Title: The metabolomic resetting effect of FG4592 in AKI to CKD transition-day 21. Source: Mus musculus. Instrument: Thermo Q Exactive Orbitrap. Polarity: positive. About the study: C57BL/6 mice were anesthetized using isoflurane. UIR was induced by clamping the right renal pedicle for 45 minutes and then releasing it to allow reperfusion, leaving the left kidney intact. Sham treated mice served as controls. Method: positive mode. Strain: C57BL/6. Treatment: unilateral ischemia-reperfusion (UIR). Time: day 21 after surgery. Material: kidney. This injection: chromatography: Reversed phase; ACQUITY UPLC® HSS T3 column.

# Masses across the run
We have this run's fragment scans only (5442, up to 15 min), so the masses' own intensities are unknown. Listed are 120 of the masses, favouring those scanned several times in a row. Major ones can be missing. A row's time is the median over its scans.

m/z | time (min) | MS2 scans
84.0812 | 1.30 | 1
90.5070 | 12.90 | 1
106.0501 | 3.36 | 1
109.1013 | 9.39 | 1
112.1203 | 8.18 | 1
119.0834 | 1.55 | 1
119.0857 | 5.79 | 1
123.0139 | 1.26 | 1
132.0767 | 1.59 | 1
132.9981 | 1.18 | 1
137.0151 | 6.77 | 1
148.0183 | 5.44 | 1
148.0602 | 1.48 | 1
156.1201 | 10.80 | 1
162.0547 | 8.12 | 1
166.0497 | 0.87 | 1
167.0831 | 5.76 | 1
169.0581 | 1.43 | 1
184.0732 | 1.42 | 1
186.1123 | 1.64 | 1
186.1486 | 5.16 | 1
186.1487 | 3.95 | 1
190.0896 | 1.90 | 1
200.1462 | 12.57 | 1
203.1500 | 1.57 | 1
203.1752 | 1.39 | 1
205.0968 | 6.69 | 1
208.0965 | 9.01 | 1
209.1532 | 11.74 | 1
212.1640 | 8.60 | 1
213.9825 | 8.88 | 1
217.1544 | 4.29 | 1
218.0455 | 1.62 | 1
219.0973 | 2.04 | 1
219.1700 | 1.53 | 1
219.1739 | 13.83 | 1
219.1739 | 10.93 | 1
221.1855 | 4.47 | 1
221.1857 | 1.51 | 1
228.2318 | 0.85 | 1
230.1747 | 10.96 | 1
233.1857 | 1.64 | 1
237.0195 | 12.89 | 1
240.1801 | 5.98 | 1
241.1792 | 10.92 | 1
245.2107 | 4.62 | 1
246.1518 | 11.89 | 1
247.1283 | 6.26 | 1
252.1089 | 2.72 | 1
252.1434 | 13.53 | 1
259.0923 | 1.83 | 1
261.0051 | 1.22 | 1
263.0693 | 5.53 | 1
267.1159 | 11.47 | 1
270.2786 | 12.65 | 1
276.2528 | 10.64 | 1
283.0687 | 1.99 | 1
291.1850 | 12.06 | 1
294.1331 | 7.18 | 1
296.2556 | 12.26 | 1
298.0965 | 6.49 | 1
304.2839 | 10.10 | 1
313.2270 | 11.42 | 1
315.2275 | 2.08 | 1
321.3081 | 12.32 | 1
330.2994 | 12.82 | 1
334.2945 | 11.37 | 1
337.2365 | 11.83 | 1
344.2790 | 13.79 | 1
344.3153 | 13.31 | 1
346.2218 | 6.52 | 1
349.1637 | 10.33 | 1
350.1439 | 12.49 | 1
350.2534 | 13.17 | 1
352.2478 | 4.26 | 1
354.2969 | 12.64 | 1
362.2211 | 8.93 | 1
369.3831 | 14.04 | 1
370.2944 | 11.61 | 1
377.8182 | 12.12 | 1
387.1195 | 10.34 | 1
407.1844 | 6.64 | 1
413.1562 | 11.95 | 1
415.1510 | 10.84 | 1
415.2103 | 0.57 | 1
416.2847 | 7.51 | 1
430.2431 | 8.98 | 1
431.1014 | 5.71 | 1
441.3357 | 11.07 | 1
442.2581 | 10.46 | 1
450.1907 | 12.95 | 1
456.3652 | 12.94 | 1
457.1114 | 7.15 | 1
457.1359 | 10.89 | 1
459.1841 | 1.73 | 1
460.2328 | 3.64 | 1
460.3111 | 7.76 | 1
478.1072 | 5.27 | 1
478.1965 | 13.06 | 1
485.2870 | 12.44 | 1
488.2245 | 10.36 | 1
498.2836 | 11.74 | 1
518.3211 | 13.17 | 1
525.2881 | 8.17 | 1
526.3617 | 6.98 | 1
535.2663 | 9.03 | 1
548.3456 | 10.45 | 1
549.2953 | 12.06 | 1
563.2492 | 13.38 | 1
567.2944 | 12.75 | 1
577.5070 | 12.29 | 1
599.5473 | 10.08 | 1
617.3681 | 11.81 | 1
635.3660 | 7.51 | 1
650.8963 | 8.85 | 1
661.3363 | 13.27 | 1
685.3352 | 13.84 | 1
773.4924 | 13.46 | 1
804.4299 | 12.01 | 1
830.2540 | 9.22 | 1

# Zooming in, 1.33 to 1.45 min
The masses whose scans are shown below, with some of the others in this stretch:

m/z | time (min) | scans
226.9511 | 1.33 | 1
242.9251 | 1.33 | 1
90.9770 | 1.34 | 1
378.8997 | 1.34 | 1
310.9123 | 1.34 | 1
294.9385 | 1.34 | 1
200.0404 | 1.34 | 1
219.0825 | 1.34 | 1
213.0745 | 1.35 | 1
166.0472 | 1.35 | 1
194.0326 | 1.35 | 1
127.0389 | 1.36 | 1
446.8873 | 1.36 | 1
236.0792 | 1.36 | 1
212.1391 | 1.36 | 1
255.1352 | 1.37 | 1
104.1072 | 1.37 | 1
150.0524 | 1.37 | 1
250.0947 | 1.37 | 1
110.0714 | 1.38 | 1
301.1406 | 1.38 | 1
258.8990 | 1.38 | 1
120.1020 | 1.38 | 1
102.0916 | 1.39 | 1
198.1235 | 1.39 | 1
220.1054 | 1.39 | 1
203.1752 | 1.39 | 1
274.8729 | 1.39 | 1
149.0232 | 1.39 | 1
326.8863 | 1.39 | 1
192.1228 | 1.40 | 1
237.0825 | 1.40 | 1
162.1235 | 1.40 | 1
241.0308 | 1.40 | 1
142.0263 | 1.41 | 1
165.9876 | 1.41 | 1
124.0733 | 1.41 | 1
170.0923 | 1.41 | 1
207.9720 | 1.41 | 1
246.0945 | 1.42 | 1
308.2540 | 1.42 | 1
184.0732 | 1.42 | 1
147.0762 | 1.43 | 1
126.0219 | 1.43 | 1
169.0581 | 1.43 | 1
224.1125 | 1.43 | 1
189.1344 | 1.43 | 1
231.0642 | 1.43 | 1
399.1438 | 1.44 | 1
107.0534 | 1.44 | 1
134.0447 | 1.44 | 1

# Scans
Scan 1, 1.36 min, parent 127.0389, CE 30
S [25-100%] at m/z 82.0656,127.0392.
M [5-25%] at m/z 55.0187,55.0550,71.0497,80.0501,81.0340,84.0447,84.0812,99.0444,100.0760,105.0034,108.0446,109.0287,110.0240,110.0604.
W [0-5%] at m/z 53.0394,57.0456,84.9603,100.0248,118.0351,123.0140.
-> Neutral losses: H2O to 109.0287, CO to 99.0444, CH2O2 to 81.0340, C2H2O3 to 53.0394. Low-mass fragments fit 109.0287 C6H5O2+, 99.0444 C5H7O2+, 81.0340 C5H5O+, 71.0497 C4H7O+.

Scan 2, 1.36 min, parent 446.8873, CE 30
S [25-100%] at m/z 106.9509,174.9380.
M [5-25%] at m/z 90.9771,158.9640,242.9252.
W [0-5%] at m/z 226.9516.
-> Reads as inorganic or metal-containing ion. Confidence 0.80.

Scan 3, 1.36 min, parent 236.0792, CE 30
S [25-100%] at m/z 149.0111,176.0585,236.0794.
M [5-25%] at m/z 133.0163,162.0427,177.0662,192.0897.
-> Tentatively Hercynine, C[N+](C)(C)C(Cc1cnc[nH]1)C(=O)[O-] (C9H15N3O2, [M+K]+). Confidence 0.65. Class: Carboxylic acids and derivatives. This ion alone may not settle the call.
Annotated peaks:
- 236.0794 C9H15KN3O2+ (precursor)
- 192.0897 C8H15KN3+ (loss of CO2)
- 176.0585 C7H11KN3+ (loss of C2H4O2)
- 162.0427 C6H9KN3+ (loss of C3H6O2)
- 149.0111 C5H6KN2O+ (loss of C4H9NO)
- 133.0163 C5H6KN2+

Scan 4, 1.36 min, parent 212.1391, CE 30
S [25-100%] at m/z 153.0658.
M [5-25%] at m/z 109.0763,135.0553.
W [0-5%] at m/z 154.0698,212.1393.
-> C10H18N3O2+; most likely C10H18N3O2 as [M]+. No structure assigned. Confidence 0.72.
Structure candidates for C10H18N3O2 [M]+, most likely first:
- C[N+](C)(C)CC(CC(=O)O)c1cnc[nH]1 (in silico) 0.15
- Cn1cncc1CC(C(=O)O)[N+](C)(C)C (in silico) 0.03
- none of these 0.82
Annotated peaks:
- 212.1393 C10H18N3O2+ (precursor)
- 153.0658 C7H9N2O2+ (loss of C3H9N)
- 135.0553 C7H7N2O+
- 109.0763 C6H9N2+

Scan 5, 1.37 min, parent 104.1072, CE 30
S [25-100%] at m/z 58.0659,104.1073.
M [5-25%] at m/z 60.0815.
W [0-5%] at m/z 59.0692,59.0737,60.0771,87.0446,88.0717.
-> The ion is C5H14NO+. Confidence 1.00. Class: Organonitrogen compounds.
Annotated peaks:
- 104.1073 C5H14NO+ (precursor)
- 60.0815 C3H10N+ (loss of C2H4O)
- 58.0659 C3H8N+ (loss of C2H6O)

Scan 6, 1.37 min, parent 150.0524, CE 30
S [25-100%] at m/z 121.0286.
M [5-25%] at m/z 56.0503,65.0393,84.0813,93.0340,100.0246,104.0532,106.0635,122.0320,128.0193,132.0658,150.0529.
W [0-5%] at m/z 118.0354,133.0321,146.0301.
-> The ion is C6H9NNaO2+. This ion alone may not settle the call.

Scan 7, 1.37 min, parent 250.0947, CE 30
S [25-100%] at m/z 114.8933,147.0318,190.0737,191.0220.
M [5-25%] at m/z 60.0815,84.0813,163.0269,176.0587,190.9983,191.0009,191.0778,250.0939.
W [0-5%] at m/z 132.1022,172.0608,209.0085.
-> The ion is C10H17KN3O2+. This ion alone may not settle the call. Confidence 0.98.
Annotated peaks:
- 250.0939 C10H17KN3O2+ (precursor)
- 191.0220 C7H8KN2O2+ (loss of C3H9N)
- 190.0737 C8H13KN3+ (loss of C2H4O2)
- 176.0587 C7H11KN3+ (loss of C3H6O2)
- 163.0269 C6H8KN2O+ (loss of C4H9NO)
- 147.0318 C6H8KN2+
- 132.1022 C6H14NO2+
- 84.0813 C5H10N+
- 60.0815 C3H10N+

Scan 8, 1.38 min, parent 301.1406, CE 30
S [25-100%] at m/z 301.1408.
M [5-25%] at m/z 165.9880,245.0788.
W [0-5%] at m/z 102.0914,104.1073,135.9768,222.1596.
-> Tentative composition C16H22NaO4+. This scan alone may not settle the call.

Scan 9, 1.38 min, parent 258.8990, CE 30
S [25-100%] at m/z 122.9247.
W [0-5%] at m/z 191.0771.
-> Probably not a sample metabolite as such: salt cluster ion, C3H3O6Na2K2+. Confidence 0.97.

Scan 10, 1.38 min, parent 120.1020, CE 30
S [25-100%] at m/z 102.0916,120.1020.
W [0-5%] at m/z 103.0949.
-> The ion is C5H14NO2+. Confidence 1.00. Class: Organonitrogen compounds.
Structure candidates for C5H13NO2 [M+H]+, most likely first:
- 1-hydroxy-2-(trimethylazaniumyl)ethanolate, C[N+](C)(C)CC([O-])O 0.47
- none of these 0.53
Annotated peaks:
- 120.1020 C5H14NO2+ (precursor)
- 102.0916 C5H12NO+ (loss of H2O)

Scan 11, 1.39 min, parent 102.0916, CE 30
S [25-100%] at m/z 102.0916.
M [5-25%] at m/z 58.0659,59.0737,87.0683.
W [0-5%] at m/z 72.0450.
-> The ion is C5H12NO+. Confidence 0.97. Class: Organonitrogen compounds.
Annotated peaks:
- 102.0916 C5H12NO+ (precursor)
- 58.0659 C3H8N+ (loss of C2H4O)

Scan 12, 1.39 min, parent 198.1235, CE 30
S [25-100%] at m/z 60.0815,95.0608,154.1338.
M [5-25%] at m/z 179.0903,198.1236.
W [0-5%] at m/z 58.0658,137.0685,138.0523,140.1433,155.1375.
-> Comes out with scan 3, and together they fit one molecule, C9H15N3O2, as [M+K]+ there and [M+H]+ here. Tentatively Hercynine, C[N+](C)(C)C(Cc1cnc[nH]1)C(=O)[O-] (C9H15N3O2, [M+H]+). Confidence 0.69. Class: Carboxylic acids and derivatives.
Structure candidates for C9H15N3O2 [M+H]+, most likely first:
- Hercynine, C[N+](C)(C)C(Cc1cnc[nH]1)C(=O)[O-] 0.69
- none of these 0.31
Annotated peaks:
- 198.1236 C9H16N3O2+ (precursor)
- 154.1338 C8H16N3+ (loss of CO2)
- 95.0608 C5H7N2+
- 60.0815 C3H10N+
- 58.0658 C3H8N+

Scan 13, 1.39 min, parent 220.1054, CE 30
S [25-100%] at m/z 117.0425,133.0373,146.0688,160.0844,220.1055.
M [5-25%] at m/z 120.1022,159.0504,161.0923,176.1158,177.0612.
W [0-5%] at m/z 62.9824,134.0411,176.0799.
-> Appears at about the same time as scan 3, and together they fit one molecule, C9H15N3O2, as [M+K]+ there and [M+Na]+ here. The ion is then C9H15N3NaO2+.
Structure candidates for C9H15N3O2 [M+Na]+, most likely first:
- Hercynine, C[N+](C)(C)C(Cc1cnc[nH]1)C(=O)[O-] 0.35
- 2-[ethyl(methyl)amino]-3-(1H-imidazol-5-yl)propanoic acid, CCN(C)C(Cc1cnc[nH]1)C(=O)O 0.10
- none of these 0.55
Annotated peaks:
- 220.1055 C9H15N3NaO2+ (precursor)
- 176.1158 C8H15N3Na+ (loss of CO2)
- 176.0799 C7H11N3NaO+ (loss of C2H4O)
- 160.0844 C7H11N3Na+ (loss of C2H4O2)
- 146.0688 C6H9N3Na+ (loss of C3H6O2)
- 133.0373 C5H6N2NaO+ (loss of C4H9NO)
- 120.1022 C5H14NO2+
- 117.0425 C5H6N2Na+

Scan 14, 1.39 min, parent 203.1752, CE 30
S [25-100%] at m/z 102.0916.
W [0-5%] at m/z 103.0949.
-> The ion is C10H23N2O2+. Confidence 1.00.
Annotated peaks:
- 102.0916 C5H12NO+

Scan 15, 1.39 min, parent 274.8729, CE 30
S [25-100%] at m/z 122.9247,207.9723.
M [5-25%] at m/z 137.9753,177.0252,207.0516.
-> Reads as inorganic or metal-containing ion. Confidence 0.65.

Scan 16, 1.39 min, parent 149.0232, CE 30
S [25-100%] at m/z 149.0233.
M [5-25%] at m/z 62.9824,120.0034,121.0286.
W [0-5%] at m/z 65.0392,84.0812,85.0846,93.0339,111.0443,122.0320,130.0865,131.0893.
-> The ion is C8H5O3+.

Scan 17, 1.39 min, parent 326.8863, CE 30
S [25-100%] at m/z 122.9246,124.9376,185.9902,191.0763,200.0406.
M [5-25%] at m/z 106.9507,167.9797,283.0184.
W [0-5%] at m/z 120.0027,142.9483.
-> Reads as inorganic or metal-containing ion. This scan alone may not settle the call. Confidence 0.78.

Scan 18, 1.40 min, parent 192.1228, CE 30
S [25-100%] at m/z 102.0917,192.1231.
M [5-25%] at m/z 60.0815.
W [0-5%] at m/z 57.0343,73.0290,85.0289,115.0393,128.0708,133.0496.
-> The ion is C8H18NO4+. Confidence 1.00.
Annotated peaks:
- 192.1231 C8H18NO4+ (precursor)
- 133.0496 C5H9O4+ (loss of C3H9N)
- 128.0708 C6H10NO2+
- 115.0393 C5H7O3+
- 102.0917 C5H12NO+ (loss of C3H6O3)
- 73.0290 C3H5O2+
- 60.0815 C3H10N+
- 57.0343 C3H5O+

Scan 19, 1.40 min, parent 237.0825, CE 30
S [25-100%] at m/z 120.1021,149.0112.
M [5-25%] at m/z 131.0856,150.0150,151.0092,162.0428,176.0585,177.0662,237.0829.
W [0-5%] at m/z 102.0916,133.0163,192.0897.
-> No annotation.

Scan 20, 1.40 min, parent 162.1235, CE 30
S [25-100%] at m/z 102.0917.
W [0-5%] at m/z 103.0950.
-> The ion is C6H16N3O2+. Confidence 0.99.
Annotated peaks:
- 102.0917 C5H12NO+ (loss of CH4N2O)

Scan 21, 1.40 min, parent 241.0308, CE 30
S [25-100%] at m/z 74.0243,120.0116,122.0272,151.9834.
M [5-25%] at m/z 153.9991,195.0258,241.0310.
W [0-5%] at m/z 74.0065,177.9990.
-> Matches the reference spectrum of Cystine. Formula C6H12N2O4S2, ion [M+H]+, structure NC(CSSCC(N)C(=O)O)C(=O)O. A positional isomer or stereoisomer could give the same spectrum. Belongs to Carboxylic acids and derivatives.
Annotated peaks:
- 241.0310 C6H13N2O4S2+ (precursor)
- 195.0258 C5H11N2O2S2+ (loss of CH2O2)
- 177.9990 C5H8NO2S2+ (loss of CH5NO2)
- 153.9991 C3H8NO2S2+ (loss of C3H5NO2)
- 151.9834 C3H6NO2S2+ (loss of C3H7NO2)
- 122.0272 C3H8NO2S+
- 120.0116 C3H6NO2S+
- 74.0243 C2H4NO2+
- 74.0065 C2H4NS+

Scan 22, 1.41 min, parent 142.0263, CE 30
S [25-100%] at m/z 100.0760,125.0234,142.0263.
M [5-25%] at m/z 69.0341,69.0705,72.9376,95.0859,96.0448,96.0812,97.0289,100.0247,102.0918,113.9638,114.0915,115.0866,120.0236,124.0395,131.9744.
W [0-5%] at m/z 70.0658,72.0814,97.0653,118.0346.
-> Tentative composition C2H9NO4P+. This scan alone may not settle the call.

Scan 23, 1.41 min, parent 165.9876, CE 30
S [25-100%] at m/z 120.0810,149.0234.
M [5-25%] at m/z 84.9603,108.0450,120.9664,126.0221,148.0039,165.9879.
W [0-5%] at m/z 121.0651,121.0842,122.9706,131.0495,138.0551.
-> Unassigned.

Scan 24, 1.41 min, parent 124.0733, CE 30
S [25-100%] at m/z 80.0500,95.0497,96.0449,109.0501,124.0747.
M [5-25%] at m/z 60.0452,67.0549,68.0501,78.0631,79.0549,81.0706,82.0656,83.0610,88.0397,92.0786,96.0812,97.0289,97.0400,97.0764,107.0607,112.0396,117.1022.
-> The ion is C5H11NNaO+. This ion alone may not settle the call.

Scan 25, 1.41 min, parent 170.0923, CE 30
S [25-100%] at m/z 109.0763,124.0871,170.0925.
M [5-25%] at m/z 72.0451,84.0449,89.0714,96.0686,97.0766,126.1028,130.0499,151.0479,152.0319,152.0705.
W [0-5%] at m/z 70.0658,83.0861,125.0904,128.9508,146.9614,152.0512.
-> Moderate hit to 1-Methyl-L-histidine, Cn1cnc(CC(N)C(=O)O)c1; C7H11N3O2 as [M+H]+. The formula is firmer than the structure. The spectrum does not separate it from 3-methylhistidine (Cn1cncc1CC(N)C(=O)O). Class: Carboxylic acids and derivatives.
Annotated peaks:
- 170.0925 C7H12N3O2+ (precursor)
- 124.0871 C6H10N3+ (loss of CH2O2)
- 109.0763 C6H9N2+ (loss of CH3NO2)
- 97.0766 C5H9N2+ (loss of C2H3NO2)
- 89.0714 C3H9N2O+ (loss of C4H3NO)
- 72.0451 C3H6NO+ (loss of C4H6N2O)

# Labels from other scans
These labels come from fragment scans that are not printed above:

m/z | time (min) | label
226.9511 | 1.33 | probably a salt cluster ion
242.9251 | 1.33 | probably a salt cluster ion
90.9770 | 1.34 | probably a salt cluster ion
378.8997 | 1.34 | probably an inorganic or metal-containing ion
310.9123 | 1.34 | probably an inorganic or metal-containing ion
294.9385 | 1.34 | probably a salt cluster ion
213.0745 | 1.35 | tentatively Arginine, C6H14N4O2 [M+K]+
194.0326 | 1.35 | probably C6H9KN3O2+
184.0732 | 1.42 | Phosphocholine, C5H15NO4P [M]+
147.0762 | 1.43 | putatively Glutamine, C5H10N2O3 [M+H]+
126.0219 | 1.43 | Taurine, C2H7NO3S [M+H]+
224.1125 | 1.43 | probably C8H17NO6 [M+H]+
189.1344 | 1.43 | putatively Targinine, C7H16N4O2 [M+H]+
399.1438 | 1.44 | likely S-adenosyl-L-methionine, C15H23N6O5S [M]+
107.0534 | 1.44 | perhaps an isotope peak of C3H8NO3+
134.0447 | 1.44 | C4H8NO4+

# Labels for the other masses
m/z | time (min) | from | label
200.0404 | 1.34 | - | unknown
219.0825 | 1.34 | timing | probably [M+2Na-H]+ of the molecule that gives 213.0745 (tentatively Arginine)
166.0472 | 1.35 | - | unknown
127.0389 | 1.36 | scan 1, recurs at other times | unknown (perhaps background, or a peak's tail)
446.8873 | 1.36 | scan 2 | probably an inorganic or metal-containing ion
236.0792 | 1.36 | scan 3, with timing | probably [M+K]+ of the molecule that gives 198.1235 (tentatively Hercynine)
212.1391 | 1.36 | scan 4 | probably C10H18N3O2 [M]+
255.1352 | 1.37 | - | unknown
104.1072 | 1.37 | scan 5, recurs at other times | C5H14NO+ (perhaps background, or a peak's tail)
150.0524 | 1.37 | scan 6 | probably C6H9NNaO2+
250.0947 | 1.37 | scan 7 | probably C10H17KN3O2+
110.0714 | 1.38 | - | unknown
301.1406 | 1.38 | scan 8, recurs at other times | tentatively C16H22NaO4+ (perhaps background, or a peak's tail)
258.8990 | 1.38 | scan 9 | probably a salt cluster ion
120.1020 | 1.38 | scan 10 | C5H14NO2+
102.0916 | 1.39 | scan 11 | C5H12NO+
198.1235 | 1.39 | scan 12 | tentatively Hercynine, C9H15N3O2 [M+H]+
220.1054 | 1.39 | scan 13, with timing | probably [M+Na]+ of the molecule that gives 198.1235 (tentatively Hercynine)
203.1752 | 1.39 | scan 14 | C10H23N2O2+
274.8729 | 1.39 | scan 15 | probably an inorganic or metal-containing ion
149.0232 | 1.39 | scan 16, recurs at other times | probably C8H5O3+ (perhaps background, or a peak's tail)
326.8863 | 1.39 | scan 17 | probably an inorganic or metal-containing ion
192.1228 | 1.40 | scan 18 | C8H18NO4+
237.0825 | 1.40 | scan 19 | unknown
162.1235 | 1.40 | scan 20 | C6H16N3O2+
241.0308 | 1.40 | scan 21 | putatively Cystine, C6H12N2O4S2 [M+H]+
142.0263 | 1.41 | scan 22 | tentatively C2H9NO4P+
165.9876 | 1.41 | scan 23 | unknown
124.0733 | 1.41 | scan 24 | probably C5H11NNaO+
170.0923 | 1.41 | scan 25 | tentatively 1-Methyl-L-histidine or an isomer, C7H11N3O2 [M+H]+
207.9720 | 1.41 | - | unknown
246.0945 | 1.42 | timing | probably [M+Na]+ of the molecule that gives 224.1125 (C8H17NO6)
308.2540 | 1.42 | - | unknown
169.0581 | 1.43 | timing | probably [M+Na]+ of the molecule that gives 147.0762 (putatively Glutamine)
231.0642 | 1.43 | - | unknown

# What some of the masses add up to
- At 1.35 min, 2 masses probably come from one molecule, tentatively Arginine (C6H14N4O2): 213.0745 [M+K]+ and 219.0825 [M+2Na-H]+.
- At 1.39 min, 3 masses probably come from one molecule, tentatively Hercynine (C9H15N3O2): 198.1235 [M+H]+, 220.1054 [M+Na]+ and 236.0792 [M+K]+.
- At 1.43 min, 2 masses probably come from one molecule, putatively Glutamine (C5H10N2O3): 147.0762 [M+H]+ and 169.0581 [M+Na]+.
- At 1.43 min, 2 masses probably come from one molecule, C8H17NO6: 224.1125 [M+H]+ and 246.0945 [M+Na]+.